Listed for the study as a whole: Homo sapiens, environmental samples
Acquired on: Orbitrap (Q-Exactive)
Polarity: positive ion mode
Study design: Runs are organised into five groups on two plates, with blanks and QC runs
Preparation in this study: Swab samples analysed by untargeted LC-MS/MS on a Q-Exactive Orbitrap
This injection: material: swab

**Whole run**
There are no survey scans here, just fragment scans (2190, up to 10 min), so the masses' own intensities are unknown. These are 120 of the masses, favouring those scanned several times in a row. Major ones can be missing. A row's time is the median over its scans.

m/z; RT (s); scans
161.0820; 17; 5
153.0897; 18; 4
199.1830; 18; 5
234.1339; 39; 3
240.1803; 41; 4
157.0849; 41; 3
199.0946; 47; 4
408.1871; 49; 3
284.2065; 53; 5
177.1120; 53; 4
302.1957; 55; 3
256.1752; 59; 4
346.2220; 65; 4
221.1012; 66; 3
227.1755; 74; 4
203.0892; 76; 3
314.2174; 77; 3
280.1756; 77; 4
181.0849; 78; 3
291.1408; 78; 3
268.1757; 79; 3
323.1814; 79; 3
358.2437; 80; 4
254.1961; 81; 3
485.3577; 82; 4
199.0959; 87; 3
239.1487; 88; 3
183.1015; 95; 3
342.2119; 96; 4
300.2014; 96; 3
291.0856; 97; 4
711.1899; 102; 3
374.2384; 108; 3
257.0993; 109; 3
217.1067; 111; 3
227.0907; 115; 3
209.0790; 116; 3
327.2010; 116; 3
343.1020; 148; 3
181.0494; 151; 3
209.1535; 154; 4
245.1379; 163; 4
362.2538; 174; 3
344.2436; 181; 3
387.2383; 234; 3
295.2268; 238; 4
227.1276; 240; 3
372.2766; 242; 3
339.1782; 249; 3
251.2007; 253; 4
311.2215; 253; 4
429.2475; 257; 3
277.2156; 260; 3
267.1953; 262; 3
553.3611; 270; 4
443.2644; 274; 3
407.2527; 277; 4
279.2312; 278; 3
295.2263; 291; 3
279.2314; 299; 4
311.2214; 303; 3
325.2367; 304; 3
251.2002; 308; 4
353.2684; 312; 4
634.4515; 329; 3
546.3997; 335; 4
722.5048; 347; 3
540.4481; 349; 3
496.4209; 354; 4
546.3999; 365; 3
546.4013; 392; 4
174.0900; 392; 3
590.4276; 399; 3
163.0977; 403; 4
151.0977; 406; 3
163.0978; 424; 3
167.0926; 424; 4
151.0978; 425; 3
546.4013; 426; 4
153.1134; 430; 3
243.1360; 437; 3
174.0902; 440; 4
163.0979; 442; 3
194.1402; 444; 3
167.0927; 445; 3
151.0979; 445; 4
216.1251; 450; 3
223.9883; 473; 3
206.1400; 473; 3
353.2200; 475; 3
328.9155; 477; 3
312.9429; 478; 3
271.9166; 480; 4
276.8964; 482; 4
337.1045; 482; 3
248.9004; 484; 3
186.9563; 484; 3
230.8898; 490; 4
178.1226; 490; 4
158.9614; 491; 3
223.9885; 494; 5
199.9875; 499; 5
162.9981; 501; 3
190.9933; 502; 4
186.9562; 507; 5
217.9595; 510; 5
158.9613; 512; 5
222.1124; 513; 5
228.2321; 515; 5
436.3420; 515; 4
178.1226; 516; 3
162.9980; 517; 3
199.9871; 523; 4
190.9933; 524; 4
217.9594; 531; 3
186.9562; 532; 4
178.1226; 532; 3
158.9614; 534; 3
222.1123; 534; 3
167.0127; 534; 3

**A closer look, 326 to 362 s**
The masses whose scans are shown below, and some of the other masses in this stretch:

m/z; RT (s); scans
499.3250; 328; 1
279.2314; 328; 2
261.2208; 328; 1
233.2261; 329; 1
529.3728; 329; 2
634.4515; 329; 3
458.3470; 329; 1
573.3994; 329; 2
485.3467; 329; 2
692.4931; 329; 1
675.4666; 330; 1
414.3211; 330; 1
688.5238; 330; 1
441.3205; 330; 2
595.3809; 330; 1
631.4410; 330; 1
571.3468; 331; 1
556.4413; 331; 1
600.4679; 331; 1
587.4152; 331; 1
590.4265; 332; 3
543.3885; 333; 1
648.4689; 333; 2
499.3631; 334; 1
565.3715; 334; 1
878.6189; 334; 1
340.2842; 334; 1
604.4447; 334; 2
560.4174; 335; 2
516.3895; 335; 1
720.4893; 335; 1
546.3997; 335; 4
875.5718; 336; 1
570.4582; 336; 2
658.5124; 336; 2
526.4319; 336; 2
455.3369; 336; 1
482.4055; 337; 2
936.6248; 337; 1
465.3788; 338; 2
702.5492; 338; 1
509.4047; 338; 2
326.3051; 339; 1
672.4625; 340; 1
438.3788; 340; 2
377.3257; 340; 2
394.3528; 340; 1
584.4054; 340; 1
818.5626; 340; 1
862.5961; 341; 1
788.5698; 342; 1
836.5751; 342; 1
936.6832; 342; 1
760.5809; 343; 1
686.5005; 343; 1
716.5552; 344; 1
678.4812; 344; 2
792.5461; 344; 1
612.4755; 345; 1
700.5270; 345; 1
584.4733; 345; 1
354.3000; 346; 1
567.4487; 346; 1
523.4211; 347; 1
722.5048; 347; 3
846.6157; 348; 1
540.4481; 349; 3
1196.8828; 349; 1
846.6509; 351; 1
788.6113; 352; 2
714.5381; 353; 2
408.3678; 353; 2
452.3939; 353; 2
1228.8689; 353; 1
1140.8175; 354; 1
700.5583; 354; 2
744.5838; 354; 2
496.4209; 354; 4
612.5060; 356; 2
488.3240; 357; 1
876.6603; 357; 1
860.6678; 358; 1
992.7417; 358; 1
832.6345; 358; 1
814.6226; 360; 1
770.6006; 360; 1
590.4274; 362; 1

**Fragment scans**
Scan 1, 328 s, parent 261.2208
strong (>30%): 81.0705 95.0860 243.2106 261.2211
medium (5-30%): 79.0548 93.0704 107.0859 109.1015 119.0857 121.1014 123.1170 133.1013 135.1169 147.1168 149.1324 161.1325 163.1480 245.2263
Ion formula C18H29O+; adduct and structure open. Likely class: Fatty Acyls.
Peak formulas, by exact mass:
  79.0548 = C6H7+
  81.0705 = C6H9+
  93.0704 = C7H9+
  95.0860 = C7H11+
  107.0859 = C8H11+
  109.1015 = C8H13+
  119.0857 = C9H11+
  121.1014 = C9H13+
  123.1170 = C9H15+
  135.1169 = C10H15+
  147.1168 = C11H15+
  149.1324 = C11H17+
  161.1325 = C12H17+
  163.1480 = C12H19+ (loss of C6H10O)
  243.2106 = C18H27+ (loss of H2O)
  261.2211 = C18H29O+ (precursor)

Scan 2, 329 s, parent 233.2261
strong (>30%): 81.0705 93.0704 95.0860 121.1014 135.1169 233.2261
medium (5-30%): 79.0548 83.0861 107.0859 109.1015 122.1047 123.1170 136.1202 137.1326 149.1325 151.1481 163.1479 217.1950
Ion formula C17H29+; adduct and structure open.
Peak formulas, by exact mass:
  79.0548 = C6H7+
  81.0705 = C6H9+
  83.0861 = C6H11+
  93.0704 = C7H9+
  95.0860 = C7H11+
  107.0859 = C8H11+
  109.1015 = C8H13+
  121.1014 = C9H13+
  123.1170 = C9H15+
  135.1169 = C10H15+ (loss of C7H14)
  137.1326 = C10H17+ (loss of C7H12)
  149.1325 = C11H17+ (loss of C6H12)
  151.1481 = C11H19+ (loss of C6H10)
  163.1479 = C12H19+ (loss of C5H10)
  217.1950 = C16H25+ (loss of CH4)
  233.2261 = C17H29+ (precursor)

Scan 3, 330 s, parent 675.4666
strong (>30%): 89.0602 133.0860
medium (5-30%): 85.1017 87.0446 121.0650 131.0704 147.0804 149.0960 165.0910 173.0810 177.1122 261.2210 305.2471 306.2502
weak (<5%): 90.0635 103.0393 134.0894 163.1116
Ion formula C36H67O11+; adduct and structure open.
Peak formulas, by exact mass:
  85.1017 = C6H13+
  87.0446 = C4H7O2+
  89.0602 = C4H9O2+
  103.0393 = C4H7O3+
  121.0650 = C8H9O+
  131.0704 = C6H11O3+
  147.0804 = C10H11O+
  149.0960 = C10H13O+
  163.1116 = C11H15O+
  165.0910 = C10H13O2+
  173.0810 = C8H13O4+
  177.1122 = C8H17O4+
  261.2210 = C18H29O+
  305.2471 = C20H33O2+

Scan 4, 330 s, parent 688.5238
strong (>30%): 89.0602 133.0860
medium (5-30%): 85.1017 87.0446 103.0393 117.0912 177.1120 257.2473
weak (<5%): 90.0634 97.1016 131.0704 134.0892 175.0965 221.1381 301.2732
C34H74NO12+; most likely C34H70O12 as [M+NH4]+. No structure assigned. Likely class: Organooxygen compounds.
Chance of each structure for C34H70O12 [M+NH4]+:
  CCCCCCCCCCCCOCCOCCOCCOCCOCCOCCOCCOCCOCCOCCOCCO 0.46
  CCCCCCCCCCOCC(C)OCC(C)OCCOCCOCCOCCOCCOCCOCCOCCOCCO (in silico) 0.06
  other 0.48
Peak formulas, by exact mass:
  85.1017 = C6H13+
  87.0446 = C4H7O2+
  89.0602 = C4H9O2+
  103.0393 = C4H7O3+
  117.0912 = C6H13O2+
  131.0704 = C6H11O3+
  177.1120 = C8H17O4+
  257.2473 = C16H33O2+

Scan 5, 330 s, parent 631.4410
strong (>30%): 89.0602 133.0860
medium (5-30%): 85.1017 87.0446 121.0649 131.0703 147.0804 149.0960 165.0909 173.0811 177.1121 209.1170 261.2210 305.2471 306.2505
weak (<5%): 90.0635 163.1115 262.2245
Ion formula C34H63O10+; adduct and structure open.
Peak formulas, by exact mass:
  85.1017 = C6H13+
  87.0446 = C4H7O2+
  121.0649 = C8H9O+
  131.0703 = C6H11O3+
  147.0804 = C10H11O+
  149.0960 = C10H13O+
  163.1115 = C11H15O+
  165.0909 = C10H13O2+
  173.0811 = C8H13O4+
  209.1170 = C12H17O3+
  261.2210 = C18H29O+
  305.2471 = C20H33O2+

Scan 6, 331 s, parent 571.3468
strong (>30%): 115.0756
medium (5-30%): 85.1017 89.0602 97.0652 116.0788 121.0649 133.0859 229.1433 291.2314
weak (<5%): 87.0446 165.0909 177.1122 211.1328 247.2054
Ranked ion formulas (unconfirmed): C30H51O10+, score 0.80. Under C30H51O10+: assigned ions: 291.2314 C19H31O2+, 229.1433 C12H21O4+, 211.1328 C12H19O3+, 177.1122 C8H17O4+, 121.0649 C8H9O+, 115.0756 C6H11O2+, 97.0652 C6H9O+, 89.0602 C4H9O2+, 85.1017 C6H13+. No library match.

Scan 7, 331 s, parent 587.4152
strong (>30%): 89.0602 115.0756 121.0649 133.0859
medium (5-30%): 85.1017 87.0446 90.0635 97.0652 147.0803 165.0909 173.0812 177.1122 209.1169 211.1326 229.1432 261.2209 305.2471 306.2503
C32H59O9+; most likely C32H58O9 as [M+H]+. No structure assigned.
Chance of each structure for C32H58O9 [M+H]+:
  CCCCCCCCCCc1ccc(OCCOCCOCCOCCOCCOCCOCCOCCO)cc1 (in silico) 0.13
  other 0.87
Peak formulas, by exact mass:
  85.1017 = C6H13+
  87.0446 = C4H7O2+
  97.0652 = C6H9O+
  115.0756 = C6H11O2+
  121.0649 = C8H9O+
  147.0803 = C10H11O+
  165.0909 = C10H13O2+
  173.0812 = C8H13O4+
  209.1169 = C12H17O3+
  211.1326 = C12H19O3+
  229.1432 = C12H21O4+
  261.2209 = C18H29O+
  305.2471 = C20H33O2+

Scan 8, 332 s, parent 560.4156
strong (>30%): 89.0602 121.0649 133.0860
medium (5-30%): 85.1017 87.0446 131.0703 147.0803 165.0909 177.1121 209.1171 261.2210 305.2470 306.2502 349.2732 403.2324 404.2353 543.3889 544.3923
C30H58NO8+; most likely C30H54O8 as [M+NH4]+. No structure assigned.
Peak formulas, by exact mass:
  85.1017 = C6H13+
  87.0446 = C4H7O2+
  121.0649 = C8H9O+
  131.0703 = C6H11O3+
  147.0803 = C10H11O+
  165.0909 = C10H13O2+
  209.1171 = C12H17O3+
  261.2210 = C18H29O+
  305.2470 = C20H33O2+
  403.2324 = C20H35O8+
  543.3889 = C30H55O8+ (loss of NH3)

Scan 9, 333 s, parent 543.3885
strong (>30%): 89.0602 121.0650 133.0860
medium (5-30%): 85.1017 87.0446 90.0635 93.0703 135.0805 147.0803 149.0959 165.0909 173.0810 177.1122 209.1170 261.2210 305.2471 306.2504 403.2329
C30H55O8+; most likely C30H54O8 as [M+H]+. No structure assigned.
Chance of each structure for C30H54O8 [M+H]+:
  CCCCCCCCCCc1ccc(OCCOCCOCCOCCOCCOCCOCCO)cc1 (in silico) 0.14
  other 0.86
Peak formulas, by exact mass:
  85.1017 = C6H13+
  87.0446 = C4H7O2+
  93.0703 = C7H9+
  121.0650 = C8H9O+
  135.0805 = C9H11O+
  147.0803 = C10H11O+
  149.0959 = C10H13O+
  165.0909 = C10H13O2+
  173.0810 = C8H13O4+
  209.1170 = C12H17O3+
  261.2210 = C18H29O+
  305.2471 = C20H33O2+
  403.2329 = C20H35O8+

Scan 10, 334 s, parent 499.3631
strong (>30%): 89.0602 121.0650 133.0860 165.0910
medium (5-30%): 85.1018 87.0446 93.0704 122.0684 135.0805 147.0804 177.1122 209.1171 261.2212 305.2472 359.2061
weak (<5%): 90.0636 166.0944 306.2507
C28H51O7+; most likely C28H50O7 as [M+H]+. No structure assigned.
Chance of each structure for C28H50O7 [M+H]+:
  CCCCCCCCCCc1ccc(OCCOCCOCCOCCOCCOCCO)cc1 0.43
  other 0.57
Peak formulas, by exact mass:
  85.1018 = C6H13+
  87.0446 = C4H7O2+
  93.0704 = C7H9+
  121.0650 = C8H9O+
  135.0805 = C9H11O+
  147.0804 = C10H11O+
  165.0910 = C10H13O2+
  209.1171 = C12H17O3+
  261.2212 = C18H29O+
  305.2472 = C20H33O2+
  359.2061 = C18H31O7+

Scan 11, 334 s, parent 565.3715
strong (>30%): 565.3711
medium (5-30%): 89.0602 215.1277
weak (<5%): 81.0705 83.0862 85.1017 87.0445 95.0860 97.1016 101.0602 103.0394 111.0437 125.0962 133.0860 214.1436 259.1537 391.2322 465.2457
Elutes with scan 8, and the two masses fit one molecule, C30H54O8, as [M+NH4]+ there and [M+Na]+ here. So this ion is probably C30H54NaO8+.
Peak formulas, by exact mass:
  81.0705 = C6H9+
  83.0862 = C6H11+
  85.1017 = C6H13+
  87.0445 = C4H7O2+
  95.0860 = C7H11+
  97.1016 = C7H13+
  101.0602 = C5H9O2+
  103.0394 = C4H7O3+
  111.0437 = C6H7O2+
  125.0962 = C8H13O+
  215.1277 = C11H19O4+
  259.1537 = C13H23O5+
  465.2457 = C23H38NaO8+
  565.3711 = C30H54NaO8+ (precursor)

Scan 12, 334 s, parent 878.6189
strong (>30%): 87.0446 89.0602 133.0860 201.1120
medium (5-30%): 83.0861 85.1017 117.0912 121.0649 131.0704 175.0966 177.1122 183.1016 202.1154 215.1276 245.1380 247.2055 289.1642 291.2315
Fragments with one fitting formula: 131.0704 C6H11O3+, 121.0649 C8H9O+, 117.0912 C6H13O2+, 89.0602 C4H9O2+, 87.0446 C4H7O2+, 85.1017 C6H13+, 83.0861 C6H11+. Possible markers: 89.0602 (polyethylene glycol unit). No formula scored well. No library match.

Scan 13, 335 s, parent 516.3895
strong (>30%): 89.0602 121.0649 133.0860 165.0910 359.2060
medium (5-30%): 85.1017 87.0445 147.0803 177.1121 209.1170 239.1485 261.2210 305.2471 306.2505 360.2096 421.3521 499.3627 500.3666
Elutes with scan 10, and together they fit one molecule, C28H50O7, as [M+H]+ there and [M+NH4]+ here. That would make the ion C28H54NO7+.
Peak formulas, by exact mass:
  85.1017 = C6H13+
  87.0445 = C4H7O2+
  121.0649 = C8H9O+
  147.0803 = C10H11O+
  165.0910 = C10H13O2+
  209.1170 = C12H17O3+
  239.1485 = C10H23O6+
  261.2210 = C18H29O+
  359.2060 = C18H31O7+
  421.3521 = C23H49O6+ (loss of C5H5NO)
  499.3627 = C28H51O7+ (loss of NH3)

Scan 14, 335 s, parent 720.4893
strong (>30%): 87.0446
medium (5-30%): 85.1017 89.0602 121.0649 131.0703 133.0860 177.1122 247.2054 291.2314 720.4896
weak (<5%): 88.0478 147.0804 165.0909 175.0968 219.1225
[M+NH4]+ of C37H66O12, probably CCCCCCCCCc1ccc(OCCOCCOCCOCCOCCOCCOCCOCCOCCOCCOC(C)=O)cc1.
Chance of each structure for C37H66O12 [M+NH4]+:
  CCCCCCCCCc1ccc(OCCOCCOCCOCCOCCOCCOCCOCCOCCOCCOC(C)=O)cc1 0.73
  other 0.27
Peak formulas, by exact mass:
  85.1017 = C6H13+
  87.0446 = C4H7O2+
  89.0602 = C4H9O2+
  121.0649 = C8H9O+
  131.0703 = C6H11O3+
  147.0804 = C10H11O+
  165.0909 = C10H13O2+
  175.0968 = C8H15O4+
  177.1122 = C8H17O4+
  247.2054 = C17H27O+
  291.2314 = C19H31O2+
  720.4896 = C37H70NO12+ (precursor)

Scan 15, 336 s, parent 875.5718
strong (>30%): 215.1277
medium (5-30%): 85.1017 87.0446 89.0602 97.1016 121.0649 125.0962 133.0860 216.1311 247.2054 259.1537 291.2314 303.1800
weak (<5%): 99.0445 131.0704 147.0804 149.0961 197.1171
Fragments with one fitting formula: 125.0962 C8H13O+, 121.0649 C8H9O+, 97.1016 C7H13+, 89.0602 C4H9O2+, 87.0446 C4H7O2+, 85.1017 C6H13+. No formula scored well. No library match.

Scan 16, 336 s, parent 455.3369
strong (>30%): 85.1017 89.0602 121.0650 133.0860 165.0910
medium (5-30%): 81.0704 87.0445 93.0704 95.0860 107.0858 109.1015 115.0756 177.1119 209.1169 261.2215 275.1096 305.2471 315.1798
C26H47O6+; most likely C26H46O6 as [M+H]+. No structure assigned.
Peak formulas, by exact mass:
  81.0704 = C6H9+
  85.1017 = C6H13+
  87.0445 = C4H7O2+
  93.0704 = C7H9+
  95.0860 = C7H11+
  107.0858 = C8H11+
  109.1015 = C8H13+
  115.0756 = C6H11O2+
  121.0650 = C8H9O+
  165.0910 = C10H13O2+
  209.1169 = C12H17O3+
  261.2215 = C18H29O+
  305.2471 = C20H33O2+
  315.1798 = C16H27O6+

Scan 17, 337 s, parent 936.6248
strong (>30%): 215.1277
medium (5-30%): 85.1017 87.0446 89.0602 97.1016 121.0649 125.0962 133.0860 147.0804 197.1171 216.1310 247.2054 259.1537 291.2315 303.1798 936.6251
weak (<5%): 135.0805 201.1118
Fragments with one fitting formula: 125.0962 C8H13O+, 121.0649 C8H9O+, 97.1016 C7H13+, 89.0602 C4H9O2+, 87.0446 C4H7O2+, 85.1017 C6H13+. Possible markers: 89.0602 (polyethylene glycol unit). No formula scored well. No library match.

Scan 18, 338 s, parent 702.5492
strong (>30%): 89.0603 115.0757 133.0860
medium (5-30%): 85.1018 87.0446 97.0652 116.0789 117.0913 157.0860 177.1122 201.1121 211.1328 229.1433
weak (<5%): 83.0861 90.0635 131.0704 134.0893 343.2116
Ranked ion formulas (unconfirmed): C39H76NO9+, score 0.55. Top candidate: [M+H]+ of C39H75NO9. Under C39H76NO9+: assigned ions: 343.2116 C18H31O6+, 229.1433 C12H21O4+, 211.1328 C12H19O3+, 201.1121 C10H17O4+, 157.0860 C8H13O3+, 131.0704 C6H11O3+, 117.0913 C6H13O2+, 115.0757 C6H11O2+, 97.0652 C6H9O+, 87.0446 C4H7O2+, 85.1018 C6H13+. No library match.

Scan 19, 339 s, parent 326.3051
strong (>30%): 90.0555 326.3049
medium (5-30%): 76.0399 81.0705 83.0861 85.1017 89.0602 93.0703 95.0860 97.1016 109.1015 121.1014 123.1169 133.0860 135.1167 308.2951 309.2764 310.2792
Ion formula C20H40NO2+; adduct and structure open.
Peak formulas, by exact mass:
  76.0399 = C2H6NO2+
  81.0705 = C6H9+
  83.0861 = C6H11+
  85.1017 = C6H13+
  90.0555 = C3H8NO2+
  93.0703 = C7H9+
  95.0860 = C7H11+
  97.1016 = C7H13+
  109.1015 = C8H13+
  121.1014 = C9H13+
  123.1169 = C9H15+
  135.1167 = C10H15+
  308.2951 = C20H38NO+ (loss of H2O)
  326.3049 = C20H40NO2+ (precursor)

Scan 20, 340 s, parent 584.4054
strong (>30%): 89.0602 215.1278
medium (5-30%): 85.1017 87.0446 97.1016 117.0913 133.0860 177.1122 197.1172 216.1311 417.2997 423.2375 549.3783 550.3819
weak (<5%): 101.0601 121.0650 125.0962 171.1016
Fragments with one fitting formula: 117.0913 C6H13O2+, 97.1016 C7H13+, 89.0602 C4H9O2+, 87.0446 C4H7O2+, 85.1017 C6H13+. Possible markers: 89.0602 (polyethylene glycol unit). No formula scored well. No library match.

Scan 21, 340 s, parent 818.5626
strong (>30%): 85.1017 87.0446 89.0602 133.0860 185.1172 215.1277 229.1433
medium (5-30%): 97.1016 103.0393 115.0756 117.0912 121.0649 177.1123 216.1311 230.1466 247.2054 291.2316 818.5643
Fragments with one fitting formula: 121.0649 C8H9O+, 117.0912 C6H13O2+, 115.0756 C6H11O2+, 103.0393 C4H7O3+, 97.1016 C7H13+, 89.0602 C4H9O2+, 87.0446 C4H7O2+, 85.1017 C6H13+. Possible markers: 89.0602 (polyethylene glycol unit). No formula scored well. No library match.

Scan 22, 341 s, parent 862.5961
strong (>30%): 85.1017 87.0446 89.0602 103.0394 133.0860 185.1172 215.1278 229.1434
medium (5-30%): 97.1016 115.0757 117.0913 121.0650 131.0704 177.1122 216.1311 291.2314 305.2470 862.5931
Fragments with one fitting formula: 131.0704 C6H11O3+, 121.0650 C8H9O+, 117.0913 C6H13O2+, 115.0757 C6H11O2+, 103.0394 C4H7O3+, 97.1016 C7H13+, 89.0602 C4H9O2+, 87.0446 C4H7O2+, 85.1017 C6H13+. Possible markers: 89.0602 (polyethylene glycol unit). No formula scored well. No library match.

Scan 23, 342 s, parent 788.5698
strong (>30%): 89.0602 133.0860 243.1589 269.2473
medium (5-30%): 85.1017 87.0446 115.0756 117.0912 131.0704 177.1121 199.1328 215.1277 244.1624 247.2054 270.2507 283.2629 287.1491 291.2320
C39H82NO14+; most likely C39H78O14 as [M+NH4]+. No structure assigned. This scan alone may not settle the call.
Chance of each structure for C39H78O14 [M+NH4]+:
  CCCCCCCCCCCCCCC(=O)OCCOCCOCCOCCOCCOCCOCCOCCOCCOCCOCCOCCO 0.28
  other 0.72
Peak formulas, by exact mass:
  85.1017 = C6H13+
  87.0446 = C4H7O2+
  89.0602 = C4H9O2+
  115.0756 = C6H11O2+
  117.0912 = C6H13O2+
  131.0704 = C6H11O3+
  177.1121 = C8H17O4+
  199.1328 = C11H19O3+
  215.1277 = C11H19O4+
  243.1589 = C13H23O4+
  247.2054 = C17H27O+
  269.2473 = C17H33O2+
  283.2629 = C18H35O2+
  287.1491 = C14H23O6+
  291.2320 = C19H31O2+

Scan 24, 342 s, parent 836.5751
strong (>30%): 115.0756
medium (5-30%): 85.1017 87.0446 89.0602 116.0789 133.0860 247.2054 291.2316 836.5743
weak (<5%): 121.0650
Fragments with one fitting formula: 115.0756 C6H11O2+, 89.0602 C4H9O2+, 87.0446 C4H7O2+, 85.1017 C6H13+. No formula scored well. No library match.

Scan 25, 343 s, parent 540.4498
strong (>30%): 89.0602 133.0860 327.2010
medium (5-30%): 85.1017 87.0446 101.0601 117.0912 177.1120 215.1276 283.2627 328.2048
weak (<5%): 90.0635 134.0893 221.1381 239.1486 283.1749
[M+NH4]+ of C28H58O8; a weak lead is CCCCCCCCCCCCCCOCCOCCOCCOCCOCCOCCOCCO or something close to it. Likely class: Organooxygen compounds.
Peak formulas, by exact mass:
  85.1017 = C6H13+
  87.0446 = C4H7O2+
  101.0601 = C5H9O2+
  117.0912 = C6H13O2+
  215.1276 = C11H19O4+
  283.2627 = C18H35O2+
  327.2010 = C14H31O8+

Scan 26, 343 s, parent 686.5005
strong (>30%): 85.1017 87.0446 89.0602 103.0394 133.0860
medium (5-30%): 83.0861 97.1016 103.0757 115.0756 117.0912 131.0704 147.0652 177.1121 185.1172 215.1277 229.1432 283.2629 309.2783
C34H72NO12+; most likely C34H68O12 as [M+NH4]+. No structure assigned. Likely class: Carboxylic acids and derivatives.
Chance of each structure for C34H68O12 [M+NH4]+:
  CCCCCCCCCCCCCCOCCOCCOCCOCCOCCOCCOCCOCCOCCOCC(=O)O 0.43
  other 0.57
Peak formulas, by exact mass:
  83.0861 = C6H11+
  85.1017 = C6H13+
  87.0446 = C4H7O2+
  89.0602 = C4H9O2+
  97.1016 = C7H13+
  103.0394 = C4H7O3+
  103.0757 = C5H11O2+
  115.0756 = C6H11O2+
  117.0912 = C6H13O2+
  131.0704 = C6H11O3+
  147.0652 = C6H11O4+
  177.1121 = C8H17O4+
  185.1172 = C10H17O3+
  215.1277 = C11H19O4+
  229.1432 = C12H21O4+
  283.2629 = C18H35O2+
  309.2783 = C20H37O2+

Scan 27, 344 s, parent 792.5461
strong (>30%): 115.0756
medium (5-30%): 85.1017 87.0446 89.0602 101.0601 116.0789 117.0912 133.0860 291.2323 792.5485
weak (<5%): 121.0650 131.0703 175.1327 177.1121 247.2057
Fragments with one fitting formula: 117.0912 C6H13O2+, 115.0756 C6H11O2+, 101.0601 C5H9O2+, 89.0602 C4H9O2+, 87.0446 C4H7O2+, 85.1017 C6H13+. Possible markers: 89.0602 (polyethylene glycol unit). No formula scored well. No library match.

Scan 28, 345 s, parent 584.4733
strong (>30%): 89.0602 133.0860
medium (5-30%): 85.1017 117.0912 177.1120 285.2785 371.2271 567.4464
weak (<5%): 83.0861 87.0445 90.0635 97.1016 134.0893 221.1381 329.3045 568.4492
[M+NH4]+ of C30H62O9; a weak lead is CCCCCCCCCCCCCCOCCOCCOCCOCCOCCOCCOCCOCCO or something close to it. Likely class: Organooxygen compounds.
Peak formulas, by exact mass:
  85.1017 = C6H13+
  87.0445 = C4H7O2+
  89.0602 = C4H9O2+
  97.1016 = C7H13+
  117.0912 = C6H13O2+
  177.1120 = C8H17O4+
  285.2785 = C18H37O2+
  371.2271 = C16H35O9+
  567.4464 = C30H63O9+ (loss of NH3)

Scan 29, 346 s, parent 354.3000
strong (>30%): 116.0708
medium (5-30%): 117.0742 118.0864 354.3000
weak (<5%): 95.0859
[M+H]+ of C21H39NO3; a weak lead is N-Palmitoyl proline, CCCCCCCCCCCCCCCC(=O)N1CCCC1C(=O)O or something close to it. Likely class: Carboxylic acids and derivatives.
Peak formulas, by exact mass:
  95.0859 = C7H11+
  116.0708 = C5H10NO2+
  118.0864 = C5H12NO2+
  354.3000 = C21H40NO3+ (precursor)

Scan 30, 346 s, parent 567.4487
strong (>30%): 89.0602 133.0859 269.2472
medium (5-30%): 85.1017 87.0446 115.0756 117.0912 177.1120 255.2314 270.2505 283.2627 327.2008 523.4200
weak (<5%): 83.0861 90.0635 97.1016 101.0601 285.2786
Appears at about the same time as scan 28, and together they fit one molecule, C30H62O9, as [M+NH4]+ there and [M+H]+ here. The ion is then C30H63O9+.
Chance of each structure for C30H62O9 [M+H]+:
  CCCCCCCCCCCCCCOCCOCCOCCOCCOCCOCCOCCOCCO 0.50
  other 0.50
Peak formulas, by exact mass:
  85.1017 = C6H13+
  87.0446 = C4H7O2+
  89.0602 = C4H9O2+
  97.1016 = C7H13+
  101.0601 = C5H9O2+
  115.0756 = C6H11O2+
  117.0912 = C6H13O2+
  177.1120 = C8H17O4+
  255.2314 = C16H31O2+
  269.2472 = C17H33O2+
  283.2627 = C18H35O2+
  327.2008 = C14H31O8+
  523.4200 = C28H59O8+ (loss of C2H4O)

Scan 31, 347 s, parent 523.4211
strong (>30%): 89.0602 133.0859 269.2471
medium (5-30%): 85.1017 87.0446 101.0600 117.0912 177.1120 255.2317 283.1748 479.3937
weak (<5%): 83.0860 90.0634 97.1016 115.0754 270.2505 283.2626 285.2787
Elutes with scan 25, and the two masses fit one molecule, C28H58O8, as [M+NH4]+ there and [M+H]+ here. The ion is then C28H59O8+.
Chance of each structure for C28H58O8 [M+H]+:
  CCCCCCCCCCCCCCOCCOCCOCCOCCOCCOCCOCCO 0.06
  CCCCCCCCCCCCOCC(C)OCC(C)OCCOCCOCCOCCOCCO 0.05
  other 0.89
Peak formulas, by exact mass:
  85.1017 = C6H13+
  87.0446 = C4H7O2+
  97.1016 = C7H13+
  101.0600 = C5H9O2+
  117.0912 = C6H13O2+
  255.2317 = C16H31O2+
  269.2471 = C17H33O2+
  283.1748 = C12H27O7+
  479.3937 = C26H55O7+ (loss of C2H4O)

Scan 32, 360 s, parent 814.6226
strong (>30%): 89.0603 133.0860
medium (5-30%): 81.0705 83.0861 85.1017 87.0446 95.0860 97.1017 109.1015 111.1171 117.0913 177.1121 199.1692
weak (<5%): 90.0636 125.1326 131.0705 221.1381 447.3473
C42H88NO13+; most likely C42H84O13 as [M+NH4]+. No structure assigned. Likely class: Organooxygen compounds.
Chance of each structure for C42H84O13 [M+NH4]+:
  CCCCCCCCC=CCCCCCCCCOCCOCCOCCOCCOCCOCCOCCOCCOCCOCCOCCOCCO (in silico) 0.14
  other 0.86
Peak formulas, by exact mass:
  81.0705 = C6H9+
  83.0861 = C6H11+
  85.1017 = C6H13+
  87.0446 = C4H7O2+
  89.0603 = C4H9O2+
  95.0860 = C7H11+
  97.1017 = C7H13+
  109.1015 = C8H13+
  111.1171 = C8H15+
  117.0913 = C6H13O2+
  131.0705 = C6H11O3+
  177.1121 = C8H17O4+
  199.1692 = C12H23O2+
  221.1381 = C10H21O5+

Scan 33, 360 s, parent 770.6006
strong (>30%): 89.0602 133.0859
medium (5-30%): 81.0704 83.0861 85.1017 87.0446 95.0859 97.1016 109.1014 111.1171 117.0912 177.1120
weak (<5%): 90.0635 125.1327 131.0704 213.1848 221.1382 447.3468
C40H84NO12+; most likely C40H80O12 as [M+NH4]+. No structure assigned. Likely class: Organooxygen compounds.
Chance of each structure for C40H80O12 [M+NH4]+:
  CCCCCCCCC=CCCCCCCCCOCCOCCOCCOCCOCCOCCOCCOCCOCCOCCOCCO (in silico) 0.20
  other 0.80
Peak formulas, by exact mass:
  81.0704 = C6H9+
  83.0861 = C6H11+
  85.1017 = C6H13+
  87.0446 = C4H7O2+
  89.0602 = C4H9O2+
  95.0859 = C7H11+
  97.1016 = C7H13+
  109.1014 = C8H13+
  111.1171 = C8H15+
  117.0912 = C6H13O2+
  177.1120 = C8H17O4+
  213.1848 = C13H25O2+

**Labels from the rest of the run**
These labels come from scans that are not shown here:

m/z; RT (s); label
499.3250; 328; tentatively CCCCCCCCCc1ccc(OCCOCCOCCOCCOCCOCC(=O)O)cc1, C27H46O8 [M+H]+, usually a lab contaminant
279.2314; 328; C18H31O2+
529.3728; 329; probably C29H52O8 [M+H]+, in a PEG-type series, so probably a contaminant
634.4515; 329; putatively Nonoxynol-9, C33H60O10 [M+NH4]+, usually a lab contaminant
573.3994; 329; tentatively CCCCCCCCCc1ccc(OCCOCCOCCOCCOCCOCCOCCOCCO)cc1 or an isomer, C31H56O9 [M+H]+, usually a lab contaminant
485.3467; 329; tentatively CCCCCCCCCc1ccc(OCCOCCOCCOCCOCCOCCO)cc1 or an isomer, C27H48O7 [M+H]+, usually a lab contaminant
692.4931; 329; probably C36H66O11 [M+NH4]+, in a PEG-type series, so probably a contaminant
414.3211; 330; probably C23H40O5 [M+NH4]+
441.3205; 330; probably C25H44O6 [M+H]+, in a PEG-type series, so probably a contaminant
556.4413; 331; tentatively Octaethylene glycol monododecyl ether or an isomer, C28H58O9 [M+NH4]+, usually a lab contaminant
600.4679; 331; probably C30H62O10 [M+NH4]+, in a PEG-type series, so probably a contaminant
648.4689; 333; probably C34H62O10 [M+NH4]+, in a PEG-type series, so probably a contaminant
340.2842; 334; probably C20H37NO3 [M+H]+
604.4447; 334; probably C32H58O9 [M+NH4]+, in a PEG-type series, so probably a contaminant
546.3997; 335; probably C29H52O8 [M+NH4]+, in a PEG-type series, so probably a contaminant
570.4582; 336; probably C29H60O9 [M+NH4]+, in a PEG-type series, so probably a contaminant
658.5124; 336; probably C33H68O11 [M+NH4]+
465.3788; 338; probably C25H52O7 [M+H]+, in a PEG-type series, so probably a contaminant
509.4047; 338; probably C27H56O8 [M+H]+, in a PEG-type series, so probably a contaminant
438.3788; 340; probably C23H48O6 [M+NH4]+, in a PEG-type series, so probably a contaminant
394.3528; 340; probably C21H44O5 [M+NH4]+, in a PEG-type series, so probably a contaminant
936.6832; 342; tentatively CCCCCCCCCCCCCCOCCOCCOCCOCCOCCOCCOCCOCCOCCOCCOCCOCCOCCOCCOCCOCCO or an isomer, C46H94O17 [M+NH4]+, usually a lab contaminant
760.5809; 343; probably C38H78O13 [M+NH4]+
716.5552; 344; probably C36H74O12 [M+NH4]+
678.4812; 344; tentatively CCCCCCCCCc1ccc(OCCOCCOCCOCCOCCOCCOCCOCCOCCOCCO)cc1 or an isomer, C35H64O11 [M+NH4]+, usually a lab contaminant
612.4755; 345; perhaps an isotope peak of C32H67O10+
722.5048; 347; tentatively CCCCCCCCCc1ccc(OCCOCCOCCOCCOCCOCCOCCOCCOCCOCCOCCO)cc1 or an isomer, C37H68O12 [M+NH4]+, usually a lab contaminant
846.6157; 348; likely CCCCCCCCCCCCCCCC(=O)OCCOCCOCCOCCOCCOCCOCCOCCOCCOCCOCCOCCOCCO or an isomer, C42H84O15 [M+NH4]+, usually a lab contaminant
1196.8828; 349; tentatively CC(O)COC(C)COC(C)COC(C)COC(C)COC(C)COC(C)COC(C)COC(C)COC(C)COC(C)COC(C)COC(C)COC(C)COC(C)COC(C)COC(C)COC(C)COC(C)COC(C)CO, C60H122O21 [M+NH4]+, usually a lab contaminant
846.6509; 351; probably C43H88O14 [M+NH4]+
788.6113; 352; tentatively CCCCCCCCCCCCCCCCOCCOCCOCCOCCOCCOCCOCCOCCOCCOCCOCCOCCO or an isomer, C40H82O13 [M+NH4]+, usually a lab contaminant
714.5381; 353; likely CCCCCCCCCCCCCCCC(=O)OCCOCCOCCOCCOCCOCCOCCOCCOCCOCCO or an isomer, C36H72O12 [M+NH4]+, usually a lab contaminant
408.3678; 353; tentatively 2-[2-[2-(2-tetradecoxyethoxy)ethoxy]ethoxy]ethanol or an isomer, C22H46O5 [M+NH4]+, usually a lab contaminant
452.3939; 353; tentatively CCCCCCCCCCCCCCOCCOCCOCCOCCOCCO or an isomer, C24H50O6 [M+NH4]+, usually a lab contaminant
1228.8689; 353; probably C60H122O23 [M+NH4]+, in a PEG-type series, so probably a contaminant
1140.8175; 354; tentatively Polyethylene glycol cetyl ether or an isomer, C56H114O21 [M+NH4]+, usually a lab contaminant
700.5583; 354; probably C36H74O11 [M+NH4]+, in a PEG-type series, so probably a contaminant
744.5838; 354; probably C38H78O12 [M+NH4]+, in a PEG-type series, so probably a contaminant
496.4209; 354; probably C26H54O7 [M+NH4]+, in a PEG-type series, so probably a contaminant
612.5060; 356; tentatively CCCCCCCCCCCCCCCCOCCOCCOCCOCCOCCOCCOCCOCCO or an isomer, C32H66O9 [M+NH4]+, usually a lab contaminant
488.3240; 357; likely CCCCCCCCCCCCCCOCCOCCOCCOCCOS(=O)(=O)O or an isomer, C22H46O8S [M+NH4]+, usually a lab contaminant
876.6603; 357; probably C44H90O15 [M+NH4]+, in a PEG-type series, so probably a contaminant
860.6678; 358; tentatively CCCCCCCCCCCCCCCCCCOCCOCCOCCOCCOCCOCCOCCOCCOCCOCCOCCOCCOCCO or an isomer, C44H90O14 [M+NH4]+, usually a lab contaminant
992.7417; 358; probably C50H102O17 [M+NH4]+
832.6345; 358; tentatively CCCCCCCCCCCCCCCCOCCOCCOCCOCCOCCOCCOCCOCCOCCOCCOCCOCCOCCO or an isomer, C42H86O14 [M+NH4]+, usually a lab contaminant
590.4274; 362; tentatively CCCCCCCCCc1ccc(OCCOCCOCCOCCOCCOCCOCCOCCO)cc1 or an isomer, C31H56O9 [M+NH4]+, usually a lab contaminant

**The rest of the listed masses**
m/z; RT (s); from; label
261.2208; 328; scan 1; C18H29O+
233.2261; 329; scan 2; C17H29+
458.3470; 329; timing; probably [M+NH4]+ of the molecule that gives 441.3205 (C25H44O6), in a PEG-type series, so probably a contaminant
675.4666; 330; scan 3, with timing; probably [M+H]+ of the molecule that gives 692.4931 (C36H66O11), in a PEG-type series, so probably a contaminant
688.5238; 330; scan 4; probably C34H70O12 [M+NH4]+
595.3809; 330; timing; probably [M+Na]+ of the molecule that gives 573.3994 (tentatively CCCCCCCCCc1ccc(OCCOCCOCCOCCOCCOCCOCCOCCO)cc1 or an isomer), usually a lab contaminant
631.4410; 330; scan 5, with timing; probably [M+H]+ of the molecule that gives 648.4689 (C34H62O10), in a PEG-type series, so probably a contaminant
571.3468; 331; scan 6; unlabelled
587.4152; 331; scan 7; probably C32H58O9 [M+H]+, in a PEG-type series, so probably a contaminant
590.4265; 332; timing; probably [M+NH4]+ of the molecule that gives 573.3994 (tentatively CCCCCCCCCc1ccc(OCCOCCOCCOCCOCCOCCOCCOCCO)cc1 or an isomer), usually a lab contaminant
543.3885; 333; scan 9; probably C30H54O8 [M+H]+, in a PEG-type series, so probably a contaminant
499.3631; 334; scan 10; probably C28H50O7 [M+H]+, in a PEG-type series, so probably a contaminant
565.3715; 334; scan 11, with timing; probably [M+Na]+ of the molecule that gives 543.3885 (C30H54O8), in a PEG-type series, so probably a contaminant
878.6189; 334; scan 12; unlabelled
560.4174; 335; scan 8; probably C30H54O8 [M+NH4]+, in a PEG-type series, so probably a contaminant
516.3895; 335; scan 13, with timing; probably [M+NH4]+ of the molecule that gives 499.3631 (C28H50O7), in a PEG-type series, so probably a contaminant
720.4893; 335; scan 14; likely CCCCCCCCCc1ccc(OCCOCCOCCOCCOCCOCCOCCOCCOCCOCCOC(C)=O)cc1, C37H66O12 [M+NH4]+, usually a lab contaminant
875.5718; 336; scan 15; unlabelled
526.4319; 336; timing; probably [M+NH4]+ of the molecule that gives 509.4047 (C27H56O8), in a PEG-type series, so probably a contaminant
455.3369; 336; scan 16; probably C26H46O6 [M+H]+, in a PEG-type series, so probably a contaminant
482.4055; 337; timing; probably [M+NH4]+ of the molecule that gives 465.3788 (C25H52O7), in a PEG-type series, so probably a contaminant
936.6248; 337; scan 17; unlabelled
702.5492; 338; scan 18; unlabelled
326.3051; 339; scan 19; C20H40NO2+
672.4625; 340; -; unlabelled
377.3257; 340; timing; probably [M+H]+ of the molecule that gives 394.3528 (C21H44O5), in a PEG-type series, so probably a contaminant
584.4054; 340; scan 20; unlabelled
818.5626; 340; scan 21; unlabelled
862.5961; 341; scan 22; unlabelled
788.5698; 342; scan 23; probably C39H78O14 [M+NH4]+
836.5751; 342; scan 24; unlabelled
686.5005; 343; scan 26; probably C34H68O12 [M+NH4]+
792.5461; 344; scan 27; unlabelled
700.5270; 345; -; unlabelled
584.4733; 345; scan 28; tentatively CCCCCCCCCCCCCCOCCOCCOCCOCCOCCOCCOCCOCCO or an isomer, C30H62O9 [M+NH4]+, usually a lab contaminant
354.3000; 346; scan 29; tentatively N-Palmitoyl proline or an isomer, C21H39NO3 [M+H]+
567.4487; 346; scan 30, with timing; probably [M+H]+ of the molecule that gives 584.4733 (tentatively CCCCCCCCCCCCCCOCCOCCOCCOCCOCCOCCOCCOCCO or an isomer), usually a lab contaminant
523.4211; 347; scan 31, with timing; probably [M+H]+ of the molecule that gives 540.4481 (tentatively CCCCCCCCCCCCCCOCCOCCOCCOCCOCCOCCOCCO or an isomer), usually a lab contaminant
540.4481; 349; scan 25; tentatively CCCCCCCCCCCCCCOCCOCCOCCOCCOCCOCCOCCO or an isomer, C28H58O8 [M+NH4]+, usually a lab contaminant
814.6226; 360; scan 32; probably C42H84O13 [M+NH4]+
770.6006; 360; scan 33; probably C40H80O12 [M+NH4]+

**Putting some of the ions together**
- At 329 s, 3 masses probably come from one molecule, tentatively CCCCCCCCCc1ccc(OCCOCCOCCOCCOCCOCCOCCOCCO)cc1 or an isomer (C31H56O9), usually a lab contaminant: 573.3994 [M+H]+, 595.3809 [M+Na]+ and 590.4265 [M+NH4]+.
- At 329 s, 2 masses probably come from one molecule, C36H66O11, in a PEG-type series, so probably a contaminant: 692.4931 [M+NH4]+ and 675.4666 [M+H]+.
- At 330 s, 2 masses probably come from one molecule, C25H44O6, in a PEG-type series, so probably a contaminant: 441.3205 [M+H]+ and 458.3470 [M+NH4]+.
- At 333 s, 2 masses probably come from one molecule, C30H54O8, in a PEG-type series, so probably a contaminant: 543.3885 [M+H]+ and 565.3715 [M+Na]+.
- At 333 s, 2 masses probably come from one molecule, C34H62O10, in a PEG-type series, so probably a contaminant: 648.4689 [M+NH4]+ and 631.4410 [M+H]+.
- At 334 s, 2 masses probably come from one molecule, C28H50O7, in a PEG-type series, so probably a contaminant: 499.3631 [M+H]+ and 516.3895 [M+NH4]+.
- At 338 s, 2 masses probably come from one molecule, C25H52O7, in a PEG-type series, so probably a contaminant: 465.3788 [M+H]+ and 482.4055 [M+NH4]+.
- At 338 s, 2 masses probably come from one molecule, C27H56O8, in a PEG-type series, so probably a contaminant: 509.4047 [M+H]+ and 526.4319 [M+NH4]+.
- At 340 s, 2 masses probably come from one molecule, C21H44O5, in a PEG-type series, so probably a contaminant: 394.3528 [M+NH4]+ and 377.3257 [M+H]+.
- At 345 s, 2 masses probably come from one molecule, tentatively CCCCCCCCCCCCCCOCCOCCOCCOCCOCCOCCOCCOCCO or an isomer (C30H62O9), usually a lab contaminant: 584.4733 [M+NH4]+ and 567.4487 [M+H]+.
- At 349 s, 2 masses probably come from one molecule, tentatively CCCCCCCCCCCCCCOCCOCCOCCOCCOCCOCCOCCO or an isomer (C28H58O8), usually a lab contaminant: 540.4481 [M+NH4]+ and 523.4211 [M+H]+.